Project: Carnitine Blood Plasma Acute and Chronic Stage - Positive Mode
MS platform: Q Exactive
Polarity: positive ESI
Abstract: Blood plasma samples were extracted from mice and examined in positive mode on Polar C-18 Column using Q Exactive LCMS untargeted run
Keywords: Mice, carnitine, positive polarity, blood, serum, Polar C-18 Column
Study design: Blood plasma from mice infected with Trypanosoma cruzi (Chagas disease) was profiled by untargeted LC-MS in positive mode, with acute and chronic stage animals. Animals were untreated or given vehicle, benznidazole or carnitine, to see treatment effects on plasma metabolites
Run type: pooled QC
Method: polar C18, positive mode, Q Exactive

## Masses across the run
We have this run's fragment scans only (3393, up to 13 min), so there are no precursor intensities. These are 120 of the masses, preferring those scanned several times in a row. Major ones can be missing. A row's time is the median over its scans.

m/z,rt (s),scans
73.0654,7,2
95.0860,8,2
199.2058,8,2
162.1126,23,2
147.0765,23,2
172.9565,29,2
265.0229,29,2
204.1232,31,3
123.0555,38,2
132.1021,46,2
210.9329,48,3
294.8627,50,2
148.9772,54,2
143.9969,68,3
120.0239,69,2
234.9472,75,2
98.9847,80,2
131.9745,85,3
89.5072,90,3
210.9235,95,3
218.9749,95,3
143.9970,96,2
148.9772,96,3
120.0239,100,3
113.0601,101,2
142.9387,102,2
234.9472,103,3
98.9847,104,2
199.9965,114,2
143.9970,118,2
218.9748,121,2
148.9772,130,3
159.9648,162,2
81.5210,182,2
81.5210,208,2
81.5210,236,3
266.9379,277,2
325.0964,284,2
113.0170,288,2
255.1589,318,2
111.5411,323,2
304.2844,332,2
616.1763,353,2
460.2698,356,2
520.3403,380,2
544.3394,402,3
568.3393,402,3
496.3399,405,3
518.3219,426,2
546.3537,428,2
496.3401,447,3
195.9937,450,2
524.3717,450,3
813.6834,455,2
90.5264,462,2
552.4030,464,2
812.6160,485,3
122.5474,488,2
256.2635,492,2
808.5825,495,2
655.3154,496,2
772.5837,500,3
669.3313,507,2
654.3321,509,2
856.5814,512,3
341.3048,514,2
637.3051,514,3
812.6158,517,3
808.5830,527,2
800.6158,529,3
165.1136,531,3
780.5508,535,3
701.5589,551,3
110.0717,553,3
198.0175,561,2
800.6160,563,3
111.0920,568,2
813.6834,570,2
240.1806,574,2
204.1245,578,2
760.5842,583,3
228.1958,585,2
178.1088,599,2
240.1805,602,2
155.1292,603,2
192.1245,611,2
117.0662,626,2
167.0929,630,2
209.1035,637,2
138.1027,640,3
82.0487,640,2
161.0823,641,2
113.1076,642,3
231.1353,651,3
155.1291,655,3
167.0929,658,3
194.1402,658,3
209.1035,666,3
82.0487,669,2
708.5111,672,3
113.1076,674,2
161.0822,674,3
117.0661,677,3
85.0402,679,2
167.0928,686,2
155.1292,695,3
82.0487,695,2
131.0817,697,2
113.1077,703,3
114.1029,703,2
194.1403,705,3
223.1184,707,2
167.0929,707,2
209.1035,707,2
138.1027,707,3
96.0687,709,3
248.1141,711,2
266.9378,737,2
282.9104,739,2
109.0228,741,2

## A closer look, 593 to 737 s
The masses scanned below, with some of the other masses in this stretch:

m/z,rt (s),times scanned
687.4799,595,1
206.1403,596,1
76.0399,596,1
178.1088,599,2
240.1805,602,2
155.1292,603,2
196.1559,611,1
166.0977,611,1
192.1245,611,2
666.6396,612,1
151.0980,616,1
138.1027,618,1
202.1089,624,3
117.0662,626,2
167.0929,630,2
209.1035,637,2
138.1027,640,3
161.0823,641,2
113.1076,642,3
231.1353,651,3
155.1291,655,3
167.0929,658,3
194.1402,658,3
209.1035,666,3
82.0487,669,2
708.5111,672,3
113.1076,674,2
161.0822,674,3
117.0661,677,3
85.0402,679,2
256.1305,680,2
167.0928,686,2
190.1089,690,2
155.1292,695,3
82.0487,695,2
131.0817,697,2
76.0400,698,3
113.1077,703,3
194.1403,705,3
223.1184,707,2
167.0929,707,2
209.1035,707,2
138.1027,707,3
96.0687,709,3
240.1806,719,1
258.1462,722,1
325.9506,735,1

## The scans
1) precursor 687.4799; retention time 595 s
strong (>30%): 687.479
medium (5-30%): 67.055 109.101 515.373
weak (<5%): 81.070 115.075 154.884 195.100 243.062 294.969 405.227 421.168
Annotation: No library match. No formula scored well. By mass alone: 109.101 C8H13+, 81.070 C6H9+, 67.055 C5H7+.

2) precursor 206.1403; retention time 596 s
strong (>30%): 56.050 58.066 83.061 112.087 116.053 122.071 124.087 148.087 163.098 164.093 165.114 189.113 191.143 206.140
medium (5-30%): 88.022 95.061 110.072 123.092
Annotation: The ion is C10H16N5+. Confidence 0.97.
Peak formulas, by exact mass: 56.050: C3H6N+ | 58.066: C3H8N+ | 83.061: C4H7N2+ | 95.061: C5H7N2+ | 110.072: C5H8N3+ loss of C5H8N2 | 112.087: C5H10N3+ loss of C5H6N2 | 122.071: C6H8N3+ loss of C4H8N2 | 123.092: C7H11N2+ loss of C3H5N3 | 124.087: C6H10N3+ loss of C4H6N2 | 148.087: C8H10N3+ loss of C2H6N2 | 163.098: C8H11N4+ loss of C2H5N | 164.093: C7H10N5+ loss of C3H6 | 165.114: C8H13N4+ loss of C2H3N | 189.113: C10H13N4+ loss of NH3 | 206.140: precursor

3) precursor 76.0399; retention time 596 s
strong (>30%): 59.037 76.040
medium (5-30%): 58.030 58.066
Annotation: Best ion formula, uncertain: C2H6NO2+. Confidence 0.67.
Peak formulas, by exact mass: 58.030: C2H4NO+ loss of H2O | 76.040: precursor
Chance of each structure for C2H5NO2 [M+H]+: 11% N,N-dihydroxyethenamine, C=CN(O)O | 8% Glycine, NCC(=O)O | 6% Nitroethane, CC[N+](=O)[O-] | 5% 2-hydroxyacetamide, NC(=O)CO | 4% Acetohydroxamic acid, CC(=O)NO | 66% not listed

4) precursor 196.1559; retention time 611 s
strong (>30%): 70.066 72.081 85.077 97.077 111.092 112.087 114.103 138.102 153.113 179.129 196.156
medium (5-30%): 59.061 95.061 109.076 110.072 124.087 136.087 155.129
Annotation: The ion is C9H18N5+. Confidence 0.98.
Peak formulas, by exact mass: 59.061: C2H7N2+ | 70.066: C4H8N+ | 72.081: C4H10N+ | 85.077: C4H9N2+ | 95.061: C5H7N2+ | 97.077: C5H9N2+ loss of C4H9N3 | 109.076: C6H9N2+ loss of C3H9N3 | 110.072: C5H8N3+ loss of C4H10N2 | 111.092: C6H11N2+ loss of C3H7N3 | 112.087: C5H10N3+ loss of C4H8N2 | 114.103: C5H12N3+ loss of C4H6N2 | 124.087: C6H10N3+ loss of C3H8N2 | 136.087: C7H10N3+ loss of C2H8N2 | 138.102: C7H12N3+ loss of C2H6N2 | 153.113: C7H13N4+ loss of C2H5N | 155.129: C7H15N4+ loss of C2H3N | 179.129: C9H15N4+ loss of NH3 | 196.156: precursor

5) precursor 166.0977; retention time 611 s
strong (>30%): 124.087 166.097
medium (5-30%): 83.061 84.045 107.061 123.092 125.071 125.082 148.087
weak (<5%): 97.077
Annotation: The ion is C8H12N3O+. Confidence 0.99.
Peak formulas, by exact mass: 83.061: C4H7N2+ loss of C4H5NO | 84.045: C4H6NO+ loss of C4H6N2 | 97.077: C5H9N2+ loss of C3H3NO | 107.061: C6H7N2+ loss of C2H5NO | 123.092: C7H11N2+ loss of HNCO | 124.087: C6H10N3+ loss of C2H2O | 125.071: C6H9N2O+ loss of C2H3N | 148.087: C8H10N3+ loss of H2O | 166.097: precursor

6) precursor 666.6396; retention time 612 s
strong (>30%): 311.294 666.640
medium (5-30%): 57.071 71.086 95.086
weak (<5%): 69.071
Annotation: The ion is C42H84NO4+. Confidence 0.99. Class: Fatty Acyls.
Peak formulas, by exact mass: 57.071: C4H9+ | 69.071: C5H9+ | 71.086: C5H11+ | 95.086: C7H11+ | 311.294: C20H39O2+ | 666.640: precursor

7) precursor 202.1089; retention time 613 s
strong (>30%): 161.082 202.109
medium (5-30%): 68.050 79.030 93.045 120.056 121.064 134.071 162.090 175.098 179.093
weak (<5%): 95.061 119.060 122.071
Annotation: The ion is C10H12N5+. Confidence 0.99.
Peak formulas, by exact mass: 68.050: C4H6N+ | 79.030: C4H3N2+ | 93.045: C5H5N2+ | 95.061: C5H7N2+ | 119.060: C7H7N2+ loss of C3H5N3 | 120.056: C6H6N3+ loss of C4H6N2 | 122.071: C6H8N3+ loss of C4H4N2 | 134.071: C7H8N3+ loss of C3H4N2 | 161.082: C8H9N4+ loss of C2H3N | 175.098: C9H11N4+ loss of HCN | 202.109: precursor

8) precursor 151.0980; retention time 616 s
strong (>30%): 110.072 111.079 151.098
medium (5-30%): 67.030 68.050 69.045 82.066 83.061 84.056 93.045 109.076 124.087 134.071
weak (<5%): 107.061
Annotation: The ion is C7H11N4+. Confidence 0.99.
Peak formulas, by exact mass: 67.030: C3H3N2+ loss of C4H8N2 | 68.050: C4H6N+ loss of C3H5N3 | 69.045: C3H5N2+ loss of C4H6N2 | 82.066: C5H8N+ loss of C2H3N3 | 83.061: C4H7N2+ loss of C3H4N2 | 84.056: C3H6N3+ loss of C4H5N | 93.045: C5H5N2+ loss of C2H6N2 | 107.061: C6H7N2+ loss of CH4N2 | 109.076: C6H9N2+ loss of CH2N2 | 110.072: C5H8N3+ loss of C2H3N | 124.087: C6H10N3+ loss of HCN | 134.071: C7H8N3+ loss of NH3 | 151.098: precursor

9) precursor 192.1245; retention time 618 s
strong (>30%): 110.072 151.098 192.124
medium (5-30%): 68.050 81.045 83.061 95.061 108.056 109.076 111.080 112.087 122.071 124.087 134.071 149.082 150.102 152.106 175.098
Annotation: The ion is C9H14N5+. Confidence 1.00.
Peak formulas, by exact mass: 68.050: C4H6N+ | 81.045: C4H5N2+ | 83.061: C4H7N2+ | 95.061: C5H7N2+ loss of C4H7N3 | 108.056: C5H6N3+ loss of C4H8N2 | 109.076: C6H9N2+ loss of C3H5N3 | 110.072: C5H8N3+ loss of C4H6N2 | 112.087: C5H10N3+ loss of C4H4N2 | 122.071: C6H8N3+ loss of C3H6N2 | 124.087: C6H10N3+ loss of C3H4N2 | 134.071: C7H8N3+ loss of C2H6N2 | 149.082: C7H9N4+ loss of C2H5N | 150.102: C8H12N3+ loss of CH2N2 | 151.098: C7H11N4+ loss of C2H3N | 152.106: C7H12N4+• | 175.098: C9H11N4+ loss of NH3 | 192.124: precursor

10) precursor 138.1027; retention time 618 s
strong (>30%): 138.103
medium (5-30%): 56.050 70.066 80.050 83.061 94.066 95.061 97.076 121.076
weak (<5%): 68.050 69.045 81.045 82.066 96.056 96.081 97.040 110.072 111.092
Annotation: The ion is C7H12N3+. Confidence 1.00.
Peak formulas, by exact mass: 56.050: C3H6N+ loss of C4H6N2 | 68.050: C4H6N+ loss of C3H6N2 | 69.045: C3H5N2+ loss of C4H7N | 70.066: C4H8N+ loss of C3H4N2 | 80.050: C5H6N+ loss of C2H6N2 | 81.045: C4H5N2+ loss of C3H7N | 82.066: C5H8N+ loss of C2H4N2 | 83.061: C4H7N2+ loss of C3H5N | 94.066: C6H8N+ loss of CH4N2 | 95.061: C5H7N2+ loss of C2H5N | 96.056: C4H6N3+ loss of C3H6 | 96.081: C6H10N+ loss of CH2N2 | 97.076: C5H9N2+ loss of C2H3N | 110.072: C5H8N3+ loss of C2H4 | 111.092: C6H11N2+ loss of HCN | 121.076: C7H9N2+ loss of NH3 | 138.103: precursor

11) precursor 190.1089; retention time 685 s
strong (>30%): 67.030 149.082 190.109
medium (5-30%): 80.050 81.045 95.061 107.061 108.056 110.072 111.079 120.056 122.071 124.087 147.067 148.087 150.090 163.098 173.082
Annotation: The ion is C9H12N5+. A better scan would help confirm this. Confidence 0.94.
Peak formulas, by exact mass: 67.030: C3H3N2+ | 80.050: C5H6N+ | 81.045: C4H5N2+ | 95.061: C5H7N2+ loss of C4H5N3 | 107.061: C6H7N2+ loss of C3H5N3 | 108.056: C5H6N3+ loss of C4H6N2 | 110.072: C5H8N3+ loss of C4H4N2 | 120.056: C6H6N3+ loss of C3H6N2 | 122.071: C6H8N3+ loss of C3H4N2 | 124.087: C6H10N3+ loss of C3H2N2 | 147.067: C7H7N4+ loss of C2H5N | 148.087: C8H10N3+ loss of CH2N2 | 149.082: C7H9N4+ loss of C2H3N | 150.090: C7H10N4+• | 163.098: C8H11N4+ loss of HCN | 173.082: C9H9N4+ loss of NH3 | 190.109: precursor

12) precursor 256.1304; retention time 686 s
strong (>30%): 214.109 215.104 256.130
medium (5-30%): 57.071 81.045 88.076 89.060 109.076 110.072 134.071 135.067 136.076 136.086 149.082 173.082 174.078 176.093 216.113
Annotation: Best ion formula, uncertain: C12H14N7+. A better scan would help confirm this. Confidence 0.81.
Peak formulas, by exact mass: 57.071: C4H9+ | 81.045: C4H5N2+ | 109.076: C6H9N2+ | 110.072: C5H8N3+ | 134.071: C7H8N3+ | 135.067: C6H7N4+ | 136.076: C6H8N4+• | 173.082: C9H9N4+ loss of C3H5N3 | 174.078: C8H8N5+ loss of C4H6N2 | 176.093: C8H10N5+ loss of C4H4N2 | 214.109: C11H12N5+ loss of CH2N2 | 215.104: C10H11N6+ loss of C2H3N | 256.130: precursor

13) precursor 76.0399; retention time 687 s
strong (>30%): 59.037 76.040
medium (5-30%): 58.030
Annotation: Best ion formula, uncertain: C2H6NO2+. Confidence 0.67.
Peak formulas, by exact mass: 58.030: C2H4NO+ loss of H2O | 76.040: precursor
Chance of each structure for C2H5NO2 [M+H]+: 11% N,N-dihydroxyethenamine, C=CN(O)O | 8% Glycine, NCC(=O)O | 6% Nitroethane, CC[N+](=O)[O-] | 5% 2-hydroxyacetamide, NC(=O)CO | 4% Acetohydroxamic acid, CC(=O)NO | 66% not listed

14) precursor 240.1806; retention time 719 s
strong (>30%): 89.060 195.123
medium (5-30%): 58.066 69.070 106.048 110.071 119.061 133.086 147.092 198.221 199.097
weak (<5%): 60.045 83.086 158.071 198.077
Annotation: Ion C10H26NO5+, likely [M+NH4]+ of C10H22O5; structure open. A better scan would help confirm this. Confidence 0.91.
Peak formulas, by exact mass: 69.070: C5H9+ | 83.086: C6H11+ | 89.060: C4H9O2+ | 195.123: C8H19O5+ loss of C2H7N
Chance of each structure for C10H22O5 [M+NH4]+: 46% 3,6,9,12-Tetraoxatetradecan-1-ol, CCOCCOCCOCCOCCO | 54% not listed

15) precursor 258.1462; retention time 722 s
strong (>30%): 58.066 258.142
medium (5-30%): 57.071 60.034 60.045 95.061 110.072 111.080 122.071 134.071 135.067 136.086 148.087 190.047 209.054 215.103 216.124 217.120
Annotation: Best ion formula, uncertain: C12H16N7+. This ion alone may not settle the call. Confidence 0.65.
Peak formulas, by exact mass: 57.071: C4H9+ | 58.066: C3H8N+ | 95.061: C5H7N2+ | 110.072: C5H8N3+ | 134.071: C7H8N3+ | 135.067: C6H7N4+ | 136.086: C7H10N3+ | 148.087: C8H10N3+ | 217.120: C10H13N6+ loss of C2H3N

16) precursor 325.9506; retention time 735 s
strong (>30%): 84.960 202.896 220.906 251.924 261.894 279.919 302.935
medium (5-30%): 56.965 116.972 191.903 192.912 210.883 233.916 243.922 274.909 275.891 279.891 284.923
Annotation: Reads as inorganic or metal-containing ion. Confidence 0.80.

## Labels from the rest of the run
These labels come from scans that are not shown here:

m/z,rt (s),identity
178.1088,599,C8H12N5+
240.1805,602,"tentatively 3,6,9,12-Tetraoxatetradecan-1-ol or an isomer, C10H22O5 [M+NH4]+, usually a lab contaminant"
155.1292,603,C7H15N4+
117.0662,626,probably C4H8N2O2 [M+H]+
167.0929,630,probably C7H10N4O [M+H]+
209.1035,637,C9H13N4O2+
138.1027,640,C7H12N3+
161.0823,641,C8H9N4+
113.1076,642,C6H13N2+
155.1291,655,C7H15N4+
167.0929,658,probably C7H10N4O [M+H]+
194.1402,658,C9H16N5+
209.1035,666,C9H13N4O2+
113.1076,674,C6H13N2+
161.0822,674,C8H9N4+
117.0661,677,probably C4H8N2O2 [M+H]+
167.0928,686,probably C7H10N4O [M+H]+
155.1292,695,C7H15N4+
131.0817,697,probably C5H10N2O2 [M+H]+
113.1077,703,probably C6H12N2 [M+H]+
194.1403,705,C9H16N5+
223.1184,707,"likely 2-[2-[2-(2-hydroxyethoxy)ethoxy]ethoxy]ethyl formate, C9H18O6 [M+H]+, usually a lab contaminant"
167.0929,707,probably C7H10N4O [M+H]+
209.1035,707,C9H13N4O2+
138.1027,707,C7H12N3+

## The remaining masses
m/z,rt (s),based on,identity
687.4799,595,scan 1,unlabelled
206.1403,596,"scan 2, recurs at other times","C10H16N5+ (perhaps background, or a peak's tail)"
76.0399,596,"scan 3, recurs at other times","tentatively C2H6NO2+ (perhaps background, or a peak's tail)"
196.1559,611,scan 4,C9H18N5+
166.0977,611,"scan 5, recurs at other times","C8H12N3O+ (perhaps background, or a peak's tail)"
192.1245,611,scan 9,C9H14N5+
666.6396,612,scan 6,C42H84NO4+
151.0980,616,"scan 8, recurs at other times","C7H11N4+ (perhaps background, or a peak's tail)"
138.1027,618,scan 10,C7H12N3+
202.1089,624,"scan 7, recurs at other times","C10H12N5+ (perhaps background, or a peak's tail)"
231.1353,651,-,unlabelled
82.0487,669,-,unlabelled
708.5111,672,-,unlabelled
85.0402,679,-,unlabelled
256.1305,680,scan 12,tentatively C12H14N7+
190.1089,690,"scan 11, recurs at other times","probably C9H12N5+ (perhaps background, or a peak's tail)"
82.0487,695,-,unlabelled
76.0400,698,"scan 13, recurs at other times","tentatively C2H6NO2+ (perhaps background, or a peak's tail)"
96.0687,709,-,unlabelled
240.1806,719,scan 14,probably C10H22O5 [M+NH4]+
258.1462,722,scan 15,tentatively C12H16N7+
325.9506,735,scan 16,probably an inorganic or metal-containing ion